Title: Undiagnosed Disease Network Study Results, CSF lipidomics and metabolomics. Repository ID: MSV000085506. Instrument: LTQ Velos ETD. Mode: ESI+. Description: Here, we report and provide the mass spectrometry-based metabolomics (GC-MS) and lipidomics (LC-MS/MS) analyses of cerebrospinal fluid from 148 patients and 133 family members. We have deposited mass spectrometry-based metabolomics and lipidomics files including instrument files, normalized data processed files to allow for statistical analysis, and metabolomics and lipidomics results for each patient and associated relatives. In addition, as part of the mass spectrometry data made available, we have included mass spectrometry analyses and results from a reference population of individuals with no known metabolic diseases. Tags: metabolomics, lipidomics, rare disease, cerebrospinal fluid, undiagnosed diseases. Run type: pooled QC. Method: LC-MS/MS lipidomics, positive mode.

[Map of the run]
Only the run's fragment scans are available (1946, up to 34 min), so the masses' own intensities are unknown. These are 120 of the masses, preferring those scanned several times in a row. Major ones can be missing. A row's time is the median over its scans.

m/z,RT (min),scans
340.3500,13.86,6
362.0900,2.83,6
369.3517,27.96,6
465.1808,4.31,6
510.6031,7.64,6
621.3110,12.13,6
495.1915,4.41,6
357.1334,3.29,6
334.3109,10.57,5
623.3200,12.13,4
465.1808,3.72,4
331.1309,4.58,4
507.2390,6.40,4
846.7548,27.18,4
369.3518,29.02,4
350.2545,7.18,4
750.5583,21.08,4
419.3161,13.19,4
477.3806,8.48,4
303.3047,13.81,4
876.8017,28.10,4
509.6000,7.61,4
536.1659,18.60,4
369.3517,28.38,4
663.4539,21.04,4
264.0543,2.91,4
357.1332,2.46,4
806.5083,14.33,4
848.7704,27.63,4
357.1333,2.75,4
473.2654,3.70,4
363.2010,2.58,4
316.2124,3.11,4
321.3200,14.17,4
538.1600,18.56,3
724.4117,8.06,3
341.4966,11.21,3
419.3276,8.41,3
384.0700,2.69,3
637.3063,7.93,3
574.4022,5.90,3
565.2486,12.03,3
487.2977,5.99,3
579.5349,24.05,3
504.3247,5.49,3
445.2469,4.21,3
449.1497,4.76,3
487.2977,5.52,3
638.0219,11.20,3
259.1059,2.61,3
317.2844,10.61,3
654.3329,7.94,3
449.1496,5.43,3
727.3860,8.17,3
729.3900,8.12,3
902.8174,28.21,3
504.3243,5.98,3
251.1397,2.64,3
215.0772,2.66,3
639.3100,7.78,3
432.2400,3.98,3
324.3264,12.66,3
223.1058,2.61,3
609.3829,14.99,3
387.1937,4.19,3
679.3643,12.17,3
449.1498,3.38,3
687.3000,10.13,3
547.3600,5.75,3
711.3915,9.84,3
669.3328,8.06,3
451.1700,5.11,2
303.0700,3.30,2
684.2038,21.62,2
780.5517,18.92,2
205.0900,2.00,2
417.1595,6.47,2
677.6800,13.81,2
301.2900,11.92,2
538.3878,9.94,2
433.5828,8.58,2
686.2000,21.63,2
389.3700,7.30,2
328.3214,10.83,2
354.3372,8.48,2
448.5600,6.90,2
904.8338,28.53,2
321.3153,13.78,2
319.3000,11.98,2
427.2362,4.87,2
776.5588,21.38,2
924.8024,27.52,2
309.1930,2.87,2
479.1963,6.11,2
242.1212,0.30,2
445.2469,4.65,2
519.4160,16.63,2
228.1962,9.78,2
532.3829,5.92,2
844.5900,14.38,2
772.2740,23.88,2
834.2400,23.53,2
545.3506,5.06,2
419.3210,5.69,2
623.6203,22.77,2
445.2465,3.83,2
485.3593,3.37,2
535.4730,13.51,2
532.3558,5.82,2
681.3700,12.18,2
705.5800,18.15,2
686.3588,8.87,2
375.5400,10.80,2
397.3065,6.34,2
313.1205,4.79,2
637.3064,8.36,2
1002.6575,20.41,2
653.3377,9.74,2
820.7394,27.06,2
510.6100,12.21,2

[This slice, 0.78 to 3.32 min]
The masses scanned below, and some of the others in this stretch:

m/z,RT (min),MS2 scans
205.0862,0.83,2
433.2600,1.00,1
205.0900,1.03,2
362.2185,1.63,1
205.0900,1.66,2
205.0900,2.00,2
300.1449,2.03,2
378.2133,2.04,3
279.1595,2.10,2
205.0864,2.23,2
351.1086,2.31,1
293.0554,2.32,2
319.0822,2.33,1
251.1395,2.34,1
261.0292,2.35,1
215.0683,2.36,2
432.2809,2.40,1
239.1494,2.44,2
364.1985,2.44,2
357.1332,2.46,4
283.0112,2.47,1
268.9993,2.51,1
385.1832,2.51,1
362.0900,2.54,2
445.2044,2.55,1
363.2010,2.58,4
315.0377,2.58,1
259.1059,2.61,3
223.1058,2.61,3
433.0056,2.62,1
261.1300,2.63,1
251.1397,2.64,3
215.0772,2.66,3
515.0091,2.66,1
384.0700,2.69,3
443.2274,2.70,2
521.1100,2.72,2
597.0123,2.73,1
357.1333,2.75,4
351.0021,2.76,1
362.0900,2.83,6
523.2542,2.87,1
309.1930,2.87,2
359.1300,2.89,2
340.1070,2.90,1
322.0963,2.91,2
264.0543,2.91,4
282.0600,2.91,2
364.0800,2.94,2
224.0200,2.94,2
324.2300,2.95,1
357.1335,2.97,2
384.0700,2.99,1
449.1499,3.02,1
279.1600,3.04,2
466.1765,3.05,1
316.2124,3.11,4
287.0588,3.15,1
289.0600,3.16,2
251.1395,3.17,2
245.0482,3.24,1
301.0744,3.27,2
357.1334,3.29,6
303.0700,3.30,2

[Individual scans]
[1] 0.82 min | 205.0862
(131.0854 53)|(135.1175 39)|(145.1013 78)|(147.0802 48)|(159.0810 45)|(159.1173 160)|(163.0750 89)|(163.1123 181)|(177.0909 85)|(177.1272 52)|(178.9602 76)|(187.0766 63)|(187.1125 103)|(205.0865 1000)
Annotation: Tentative composition C12H13O3+. This scan alone may not settle the call.

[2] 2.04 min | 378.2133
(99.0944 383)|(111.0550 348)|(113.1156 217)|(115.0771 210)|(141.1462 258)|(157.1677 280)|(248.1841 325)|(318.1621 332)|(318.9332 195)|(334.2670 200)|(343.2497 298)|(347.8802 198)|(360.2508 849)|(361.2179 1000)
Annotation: Tentative composition C17H32NO8+. This scan alone may not settle the call. Some main peaks are unassigned, so the spectrum may be mixed.

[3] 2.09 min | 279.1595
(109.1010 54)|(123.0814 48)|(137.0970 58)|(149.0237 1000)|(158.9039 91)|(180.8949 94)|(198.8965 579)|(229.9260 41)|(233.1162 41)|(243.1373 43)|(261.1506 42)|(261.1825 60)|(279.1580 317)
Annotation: Likely formula C16H22O4 ([M+H]+, ion C16H23O4+). (p = 0.82). Likely class: Benzene and substituted derivatives.
Chance of each structure for C16H22O4 [M+H]+: 0.13 Dibutyl phthalate, CCCCOC(=O)c1ccccc1C(=O)OCCCC; 0.03 Diisobutyl phthalate, CC(C)COC(=O)c1ccccc1C(=O)OCC(C)C; 0.03 Octyl hydrogen phthalate, CCCCCCCCOC(=O)c1ccccc1C(=O)O; 0.81 something else
Peaks: 109.1010 C8H13+; 123.0814 C8H11O+; 137.0970 C9H13O+; 149.0237 C8H5O3+; 279.1580 precursor

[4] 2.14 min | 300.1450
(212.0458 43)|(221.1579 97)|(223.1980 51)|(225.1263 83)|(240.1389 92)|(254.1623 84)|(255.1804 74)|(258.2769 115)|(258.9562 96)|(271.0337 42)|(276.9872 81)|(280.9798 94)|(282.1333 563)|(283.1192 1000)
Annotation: Mass differences fit NH3 to 283.1192. Candidate ion formulas, none certain: C14H22NO6+ 0.76. If C14H22NO6+: fragment formulas: 283.1192 C14H19O6+, 282.1333 C14H20NO5+. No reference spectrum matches.

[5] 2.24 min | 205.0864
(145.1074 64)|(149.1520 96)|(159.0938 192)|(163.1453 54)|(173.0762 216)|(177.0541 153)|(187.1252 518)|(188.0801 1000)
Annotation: Tentative composition C12H13O3+. This scan alone may not settle the call. Some main peaks are unassigned, so the spectrum may be mixed.

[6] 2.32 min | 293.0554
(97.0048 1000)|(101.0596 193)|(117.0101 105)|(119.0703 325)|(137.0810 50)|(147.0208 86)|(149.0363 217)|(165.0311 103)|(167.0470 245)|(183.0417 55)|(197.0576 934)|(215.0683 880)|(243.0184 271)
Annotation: Candidate ion formulas, none certain: C7H19O8P2+ 0.63; C12H15NaO5P+ 0.10. If right, neutral C7H18O8P2, [M+H]+. If C7H19O8P2+: fragments: 243.0184 C6H13O6P2+, 197.0576 C6H14O5P+, 183.0417 C5H12O5P+, 167.0470 C5H12O4P+, 165.0311 C5H10O4P+, 149.0363 C5H10O3P+, 147.0208 C5H8O3P+, 137.0810 C5H13O4+, 119.0703 C5H11O3+, 101.0596 C5H9O2+, 97.0048 CH6O3P+. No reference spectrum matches.

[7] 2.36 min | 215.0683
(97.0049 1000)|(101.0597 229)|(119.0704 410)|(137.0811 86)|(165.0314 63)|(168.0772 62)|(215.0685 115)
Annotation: Tentative composition C6H16O6P+. (p = 0.68). Likely class: Organic phosphonic acids and derivatives.
Peaks: 97.0049 CH6O3P+; 101.0597 C5H9O2+; 119.0704 C5H11O3+ (loss of CH5O3P); 165.0314 C5H10O4P+; 215.0685 precursor

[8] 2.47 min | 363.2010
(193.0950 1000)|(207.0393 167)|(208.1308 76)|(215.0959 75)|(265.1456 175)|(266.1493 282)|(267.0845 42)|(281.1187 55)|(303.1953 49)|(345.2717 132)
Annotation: Tentative composition C16H28N4NaO4+. (p = 0.53).
Peaks: 193.0950 C8H14N2NaO2+; 208.1308 C10H19NNaO2+

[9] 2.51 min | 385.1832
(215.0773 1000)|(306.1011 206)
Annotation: Candidate ion formulas, none certain: C17H30NaO8+ 0.08. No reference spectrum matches.

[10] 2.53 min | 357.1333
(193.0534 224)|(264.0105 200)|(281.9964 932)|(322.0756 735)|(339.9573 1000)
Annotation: The ion is C12H25N2O8S+. This scan alone may not settle the call. Some main peaks are unassigned, so the spectrum may be mixed.

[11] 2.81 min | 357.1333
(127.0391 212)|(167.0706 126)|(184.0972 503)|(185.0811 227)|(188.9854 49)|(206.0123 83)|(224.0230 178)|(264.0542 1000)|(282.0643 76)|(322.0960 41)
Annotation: Neutral formula C12H21NO8S ([M+NH4]+); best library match topiramate, SMILES CC1(C)OC2COC3(COS(N)(=O)=O)OC(C)(C)OC3C2O1. A positional isomer or stereoisomer could give the same spectrum. Class: Dioxolopyrans.
Peaks: 127.0391 C6H7O3+; 167.0706 C9H11O3+; 184.0972 C9H14NO3+; 185.0811 C9H13O4+; 224.0230 C6H10NO6S+; 264.0542 C9H14NO6S+; 282.0643 C9H16NO7S+ (loss of C3H9NO); 322.0960 C12H20NO7S+ (loss of H2O + NH3)

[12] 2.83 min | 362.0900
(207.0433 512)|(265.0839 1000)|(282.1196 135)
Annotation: Comes out with scan 11, and together they fit one molecule, C12H21NO8S, as [M+NH4]+ there and [M+Na]+ here. That would make the ion C12H21NNaO8S+.

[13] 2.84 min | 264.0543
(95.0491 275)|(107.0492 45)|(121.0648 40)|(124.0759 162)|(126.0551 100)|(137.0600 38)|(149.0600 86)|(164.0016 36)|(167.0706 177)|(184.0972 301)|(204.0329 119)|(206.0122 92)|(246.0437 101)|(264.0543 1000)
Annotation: Tentative composition C9H14NO6S+. This scan alone may not settle the call. (p = 0.73).
Peaks: 95.0491 C6H7O+; 107.0492 C7H7O+; 121.0648 C8H9O+; 124.0759 C7H10NO+; 126.0551 C6H8NO2+; 137.0600 C8H9O2+; 164.0016 C4H6NO4S+; 167.0706 C9H11O3+ (loss of H3NO3S); 184.0972 C9H14NO3+ (loss of SO3); 204.0329 C7H10NO4S+ (loss of C2H4O2); 206.0122 C6H8NO5S+ (loss of C3H6O); 246.0437 C9H12NO5S+ (loss of H2O); 264.0543 precursor

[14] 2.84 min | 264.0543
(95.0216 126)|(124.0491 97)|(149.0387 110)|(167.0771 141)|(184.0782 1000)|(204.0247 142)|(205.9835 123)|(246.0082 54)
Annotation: Tentative composition C9H14NO6S+. This scan alone may not settle the call.

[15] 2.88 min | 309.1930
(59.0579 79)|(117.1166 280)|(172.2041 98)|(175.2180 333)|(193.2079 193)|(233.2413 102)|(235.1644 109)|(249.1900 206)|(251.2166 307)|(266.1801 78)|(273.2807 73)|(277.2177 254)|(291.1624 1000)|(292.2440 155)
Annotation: No formula scored well. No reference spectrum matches.

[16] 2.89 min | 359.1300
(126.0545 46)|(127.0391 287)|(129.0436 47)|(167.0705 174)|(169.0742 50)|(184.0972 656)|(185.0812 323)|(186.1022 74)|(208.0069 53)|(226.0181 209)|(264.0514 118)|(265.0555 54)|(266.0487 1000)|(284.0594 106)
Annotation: Tentative composition C12H25N2O8S+. What was isolated is the M+2 isotope of that ion. (p = 0.74)

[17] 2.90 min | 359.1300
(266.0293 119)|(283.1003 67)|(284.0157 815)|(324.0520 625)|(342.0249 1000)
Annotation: Tentative composition C12H25N2O8S+. What was isolated is the M+2 isotope of that ion.

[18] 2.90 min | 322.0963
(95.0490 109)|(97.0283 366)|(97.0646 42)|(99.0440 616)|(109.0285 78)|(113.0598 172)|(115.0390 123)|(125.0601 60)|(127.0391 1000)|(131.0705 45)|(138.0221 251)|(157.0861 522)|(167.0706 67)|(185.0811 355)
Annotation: Candidate ion formulas, none certain: C12H20NO7S+ 0.61. If C12H20NO7S+: fragments: 185.0811 C9H13O4+, 167.0706 C9H11O3+, 157.0861 C8H13O3+, 138.0221 C3H8NO3S+, 131.0705 C6H11O3+, 127.0391 C6H7O3+, 125.0601 C7H9O2+, 115.0390 C5H7O3+, 113.0598 C6H9O2+, 109.0285 C6H5O2+, 99.0440 C5H7O2+, 97.0646 C6H9O+, 97.0283 C5H5O2+, 95.0490 C6H7O+. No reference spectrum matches.

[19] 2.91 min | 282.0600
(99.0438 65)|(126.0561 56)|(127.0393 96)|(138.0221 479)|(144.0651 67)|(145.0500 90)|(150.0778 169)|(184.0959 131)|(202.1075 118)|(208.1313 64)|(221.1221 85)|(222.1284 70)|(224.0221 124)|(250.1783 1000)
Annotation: Small ions: 145.0500 C6H9O4+, 144.0651 C6H10NO3+, 127.0393 C6H7O3+. No formula scored well. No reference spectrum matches.

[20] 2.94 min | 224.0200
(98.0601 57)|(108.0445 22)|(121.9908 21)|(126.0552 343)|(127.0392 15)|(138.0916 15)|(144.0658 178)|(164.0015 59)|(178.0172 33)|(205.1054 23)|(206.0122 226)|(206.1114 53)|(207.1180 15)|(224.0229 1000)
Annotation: Likely formula C6H9NO6S ([M+H]+, ion C6H10NO6S+). (p = 0.74).
Peaks: 98.0601 C5H8NO+; 108.0445 C6H6NO+; 121.9908 C2H4NO3S+; 126.0552 C6H8NO2+ (loss of H2O4S); 127.0392 C6H7O3+ (loss of H3NO3S); 144.0658 C6H10NO3+ (loss of SO3); 164.0015 C4H6NO4S+ (loss of C2H4O2); 178.0172 C5H8NO4S+ (loss of CH2O2); 206.0122 C6H8NO5S+ (loss of H2O); 224.0229 precursor

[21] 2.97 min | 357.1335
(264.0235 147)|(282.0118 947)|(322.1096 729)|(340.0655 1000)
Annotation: The ion is C12H25N2O8S+. This scan alone may not settle the call. Some main peaks are unassigned, so the spectrum may be mixed.

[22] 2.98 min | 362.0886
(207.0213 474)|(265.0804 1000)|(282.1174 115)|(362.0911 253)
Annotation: Comes out with scan 11, and the two masses fit one molecule, C12H21NO8S, as [M+NH4]+ there and [M+Na]+ here. [M+Na]+ of C12H21NO8S; probably topiramate, CC1(C)OC2COC3(COS(N)(=O)=O)OC(C)(C)OC3C2O1 or a near isomer. (p = 0.87) Likely class: Dioxolopyrans. This scan alone may not settle the call.

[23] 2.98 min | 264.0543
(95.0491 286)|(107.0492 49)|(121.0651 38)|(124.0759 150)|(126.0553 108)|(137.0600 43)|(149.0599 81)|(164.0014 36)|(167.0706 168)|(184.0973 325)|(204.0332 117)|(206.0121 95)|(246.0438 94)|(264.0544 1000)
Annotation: Tentative composition C9H14NO6S+. This scan alone may not settle the call. (p = 0.72).
Peaks: 95.0491 C6H7O+; 107.0492 C7H7O+; 121.0651 C8H9O+; 124.0759 C7H10NO+; 126.0553 C6H8NO2+; 137.0600 C8H9O2+; 164.0014 C4H6NO4S+; 167.0706 C9H11O3+ (loss of H3NO3S); 184.0973 C9H14NO3+ (loss of SO3); 204.0332 C7H10NO4S+ (loss of C2H4O2); 206.0121 C6H8NO5S+ (loss of C3H6O); 246.0438 C9H12NO5S+ (loss of H2O); 264.0544 precursor

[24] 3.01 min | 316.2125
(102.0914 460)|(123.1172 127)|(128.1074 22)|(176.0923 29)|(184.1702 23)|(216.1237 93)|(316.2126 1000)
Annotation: [M+H]+ of C16H29NO5; best candidate, uncertain: COC(=O)CCC(=O)OCCN1C(C)(C)CC(O)CC1(C)C. (p = 0.61). Likely class: Fatty Acyls.
Chance of each structure for C16H29NO5 [M+H]+: 0.61 COC(=O)CCC(=O)OCCN1C(C)(C)CC(O)CC1(C)C; 0.07 C=C(CC(=O)OC)OOCCN1C(C)(C)CC(O)CC1(C)C; 0.05 COC(=O)CCC(=O)OCCN1C(C)(C)CCC(O)C1(C)C; 0.27 something else
Peaks: 102.0914 C5H12NO+; 123.1172 C9H15+; 128.1074 C7H14NO+; 176.0923 C7H14NO4+; 184.1702 C11H22NO+; 216.1237 C10H18NO4+; 316.2126 precursor

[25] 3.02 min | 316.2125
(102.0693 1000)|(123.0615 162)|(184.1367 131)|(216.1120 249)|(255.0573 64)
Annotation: The ion is C16H30NO5+. This scan alone may not settle the call. Some main peaks are unassigned, so the spectrum may be mixed.

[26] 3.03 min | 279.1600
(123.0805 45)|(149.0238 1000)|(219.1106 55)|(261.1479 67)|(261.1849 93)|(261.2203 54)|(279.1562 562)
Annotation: Candidate ion formulas, none certain: C16H23O4+ 0.87. If right, neutral C16H22O4, [M+H]+. If C16H23O4+: peaks explained: 261.1479 C16H21O3+, 149.0238 C8H5O3+, 123.0805 C8H11O+. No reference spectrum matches.

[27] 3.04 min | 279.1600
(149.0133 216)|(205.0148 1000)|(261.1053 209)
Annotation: The ion is C16H23O4+. This scan alone may not settle the call. Some main peaks are unassigned, so the spectrum may be mixed.

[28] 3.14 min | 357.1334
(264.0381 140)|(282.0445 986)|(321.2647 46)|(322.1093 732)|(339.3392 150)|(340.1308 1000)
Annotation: The ion is C12H25N2O8S+. This scan alone may not settle the call. Some main peaks are unassigned, so the spectrum may be mixed.

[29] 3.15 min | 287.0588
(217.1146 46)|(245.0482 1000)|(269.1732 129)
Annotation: Tentative composition C15H12ClN2O2+. (p = 0.85).
Peaks: 245.0482 C13H10ClN2O+ (loss of C2H2O)

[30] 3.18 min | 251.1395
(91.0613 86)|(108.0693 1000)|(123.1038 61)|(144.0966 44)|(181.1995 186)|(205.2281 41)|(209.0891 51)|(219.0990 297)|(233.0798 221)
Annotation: Tentative composition C13H19N2O3+. (p = 0.70).
Peaks: 108.0693 C6H8N2+•

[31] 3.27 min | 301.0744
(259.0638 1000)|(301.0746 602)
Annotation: Likely Clobazam, CN1C(=O)CC(=O)N(c2ccccc2)c2cc(Cl)ccc21 (C16H13ClN2O2, [M+H]+). This scan alone may not settle the call. (p = 0.89).
Chance of each structure for C16H13ClN2O2 [M+H]+: 0.89 Clobazam, CN1C(=O)CC(=O)N(c2ccccc2)c2cc(Cl)ccc21; 0.11 something else
Peaks: 259.0638 C14H12ClN2O+ (loss of C2H2O); 301.0746 precursor

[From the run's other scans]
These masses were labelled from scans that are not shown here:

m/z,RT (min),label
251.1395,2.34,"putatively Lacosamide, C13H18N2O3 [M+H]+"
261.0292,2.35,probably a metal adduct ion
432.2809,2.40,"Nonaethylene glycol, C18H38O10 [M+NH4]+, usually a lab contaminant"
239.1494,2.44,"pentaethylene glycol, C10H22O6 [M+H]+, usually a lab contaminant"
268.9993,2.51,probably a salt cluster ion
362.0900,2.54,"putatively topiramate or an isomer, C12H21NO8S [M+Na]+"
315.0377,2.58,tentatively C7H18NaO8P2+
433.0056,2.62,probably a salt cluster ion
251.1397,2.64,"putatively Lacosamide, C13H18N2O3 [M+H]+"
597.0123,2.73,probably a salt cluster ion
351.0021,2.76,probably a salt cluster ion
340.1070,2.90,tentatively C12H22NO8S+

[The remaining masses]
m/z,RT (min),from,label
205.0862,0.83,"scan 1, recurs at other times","tentatively C12H13O3+ (perhaps background, or a peak's tail)"
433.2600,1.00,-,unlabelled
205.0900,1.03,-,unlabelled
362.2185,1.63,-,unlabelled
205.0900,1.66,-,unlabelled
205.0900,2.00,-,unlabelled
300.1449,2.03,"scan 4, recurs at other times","unlabelled (perhaps background, or a peak's tail)"
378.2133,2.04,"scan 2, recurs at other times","tentatively C17H32NO8+ (the spectrum may be mixed) (perhaps background, or a peak's tail)"
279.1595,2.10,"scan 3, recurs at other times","probably C16H22O4 [M+H]+ (perhaps background, or a peak's tail)"
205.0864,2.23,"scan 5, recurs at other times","tentatively C12H13O3+ (the spectrum may be mixed) (perhaps background, or a peak's tail)"
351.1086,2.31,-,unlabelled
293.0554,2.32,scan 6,unlabelled
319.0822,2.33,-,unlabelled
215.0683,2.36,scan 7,tentatively C6H16O6P+
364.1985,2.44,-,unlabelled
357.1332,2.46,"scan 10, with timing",probably [M+NH4]+ of the molecule that gives 362.0900 (putatively topiramate or an isomer)
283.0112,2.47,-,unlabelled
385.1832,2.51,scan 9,unlabelled
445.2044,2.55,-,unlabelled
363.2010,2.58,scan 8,tentatively C16H28N4NaO4+
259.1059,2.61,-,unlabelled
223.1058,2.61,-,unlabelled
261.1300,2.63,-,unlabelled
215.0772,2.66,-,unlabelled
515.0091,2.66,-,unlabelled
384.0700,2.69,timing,probably [M+2Na-H]+ of the molecule that gives 357.1333 (putatively topiramate or an isomer)
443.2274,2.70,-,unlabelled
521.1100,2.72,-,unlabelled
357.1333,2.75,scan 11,"putatively topiramate or an isomer, C12H21NO8S [M+NH4]+"
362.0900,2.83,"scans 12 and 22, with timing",probably [M+Na]+ of the molecule that gives 357.1333 (putatively topiramate or an isomer)
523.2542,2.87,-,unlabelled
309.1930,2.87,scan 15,unlabelled
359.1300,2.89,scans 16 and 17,perhaps an isotope peak of C12H25N2O8S+
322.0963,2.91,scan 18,unlabelled
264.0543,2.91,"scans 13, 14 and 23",tentatively C9H14NO6S+
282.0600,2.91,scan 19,unlabelled
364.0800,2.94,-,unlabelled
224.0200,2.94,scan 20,probably C6H9NO6S [M+H]+
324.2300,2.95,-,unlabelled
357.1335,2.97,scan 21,probably C12H25N2O8S+ (the spectrum may be mixed)
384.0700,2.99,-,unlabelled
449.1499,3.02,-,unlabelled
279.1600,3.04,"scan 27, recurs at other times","probably C16H23O4+ (the spectrum may be mixed) (perhaps background, or a peak's tail)"
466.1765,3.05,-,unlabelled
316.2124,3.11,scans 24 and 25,"tentatively COC(=O)CCC(=O)OCCN1C(C)(C)CC(O)CC1(C)C, C16H29NO5 [M+H]+, usually a lab contaminant"
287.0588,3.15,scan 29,tentatively C15H12ClN2O2+
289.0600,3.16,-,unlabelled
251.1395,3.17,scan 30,tentatively C13H19N2O3+
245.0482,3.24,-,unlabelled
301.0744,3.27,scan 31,"likely Clobazam, C16H13ClN2O2 [M+H]+"
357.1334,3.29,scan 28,probably C12H25N2O8S+ (the spectrum may be mixed)
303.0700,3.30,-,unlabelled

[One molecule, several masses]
- At 2.54 min, 2 masses probably come from one molecule, putatively topiramate or an isomer (C12H21NO8S): 362.0900 [M+Na]+ and 357.1332 [M+NH4]+.
- At 2.75 min, 3 masses probably come from one molecule, putatively topiramate or an isomer (C12H21NO8S): 357.1333 [M+NH4]+, 362.0900 [M+Na]+ and 384.0700 [M+2Na-H]+.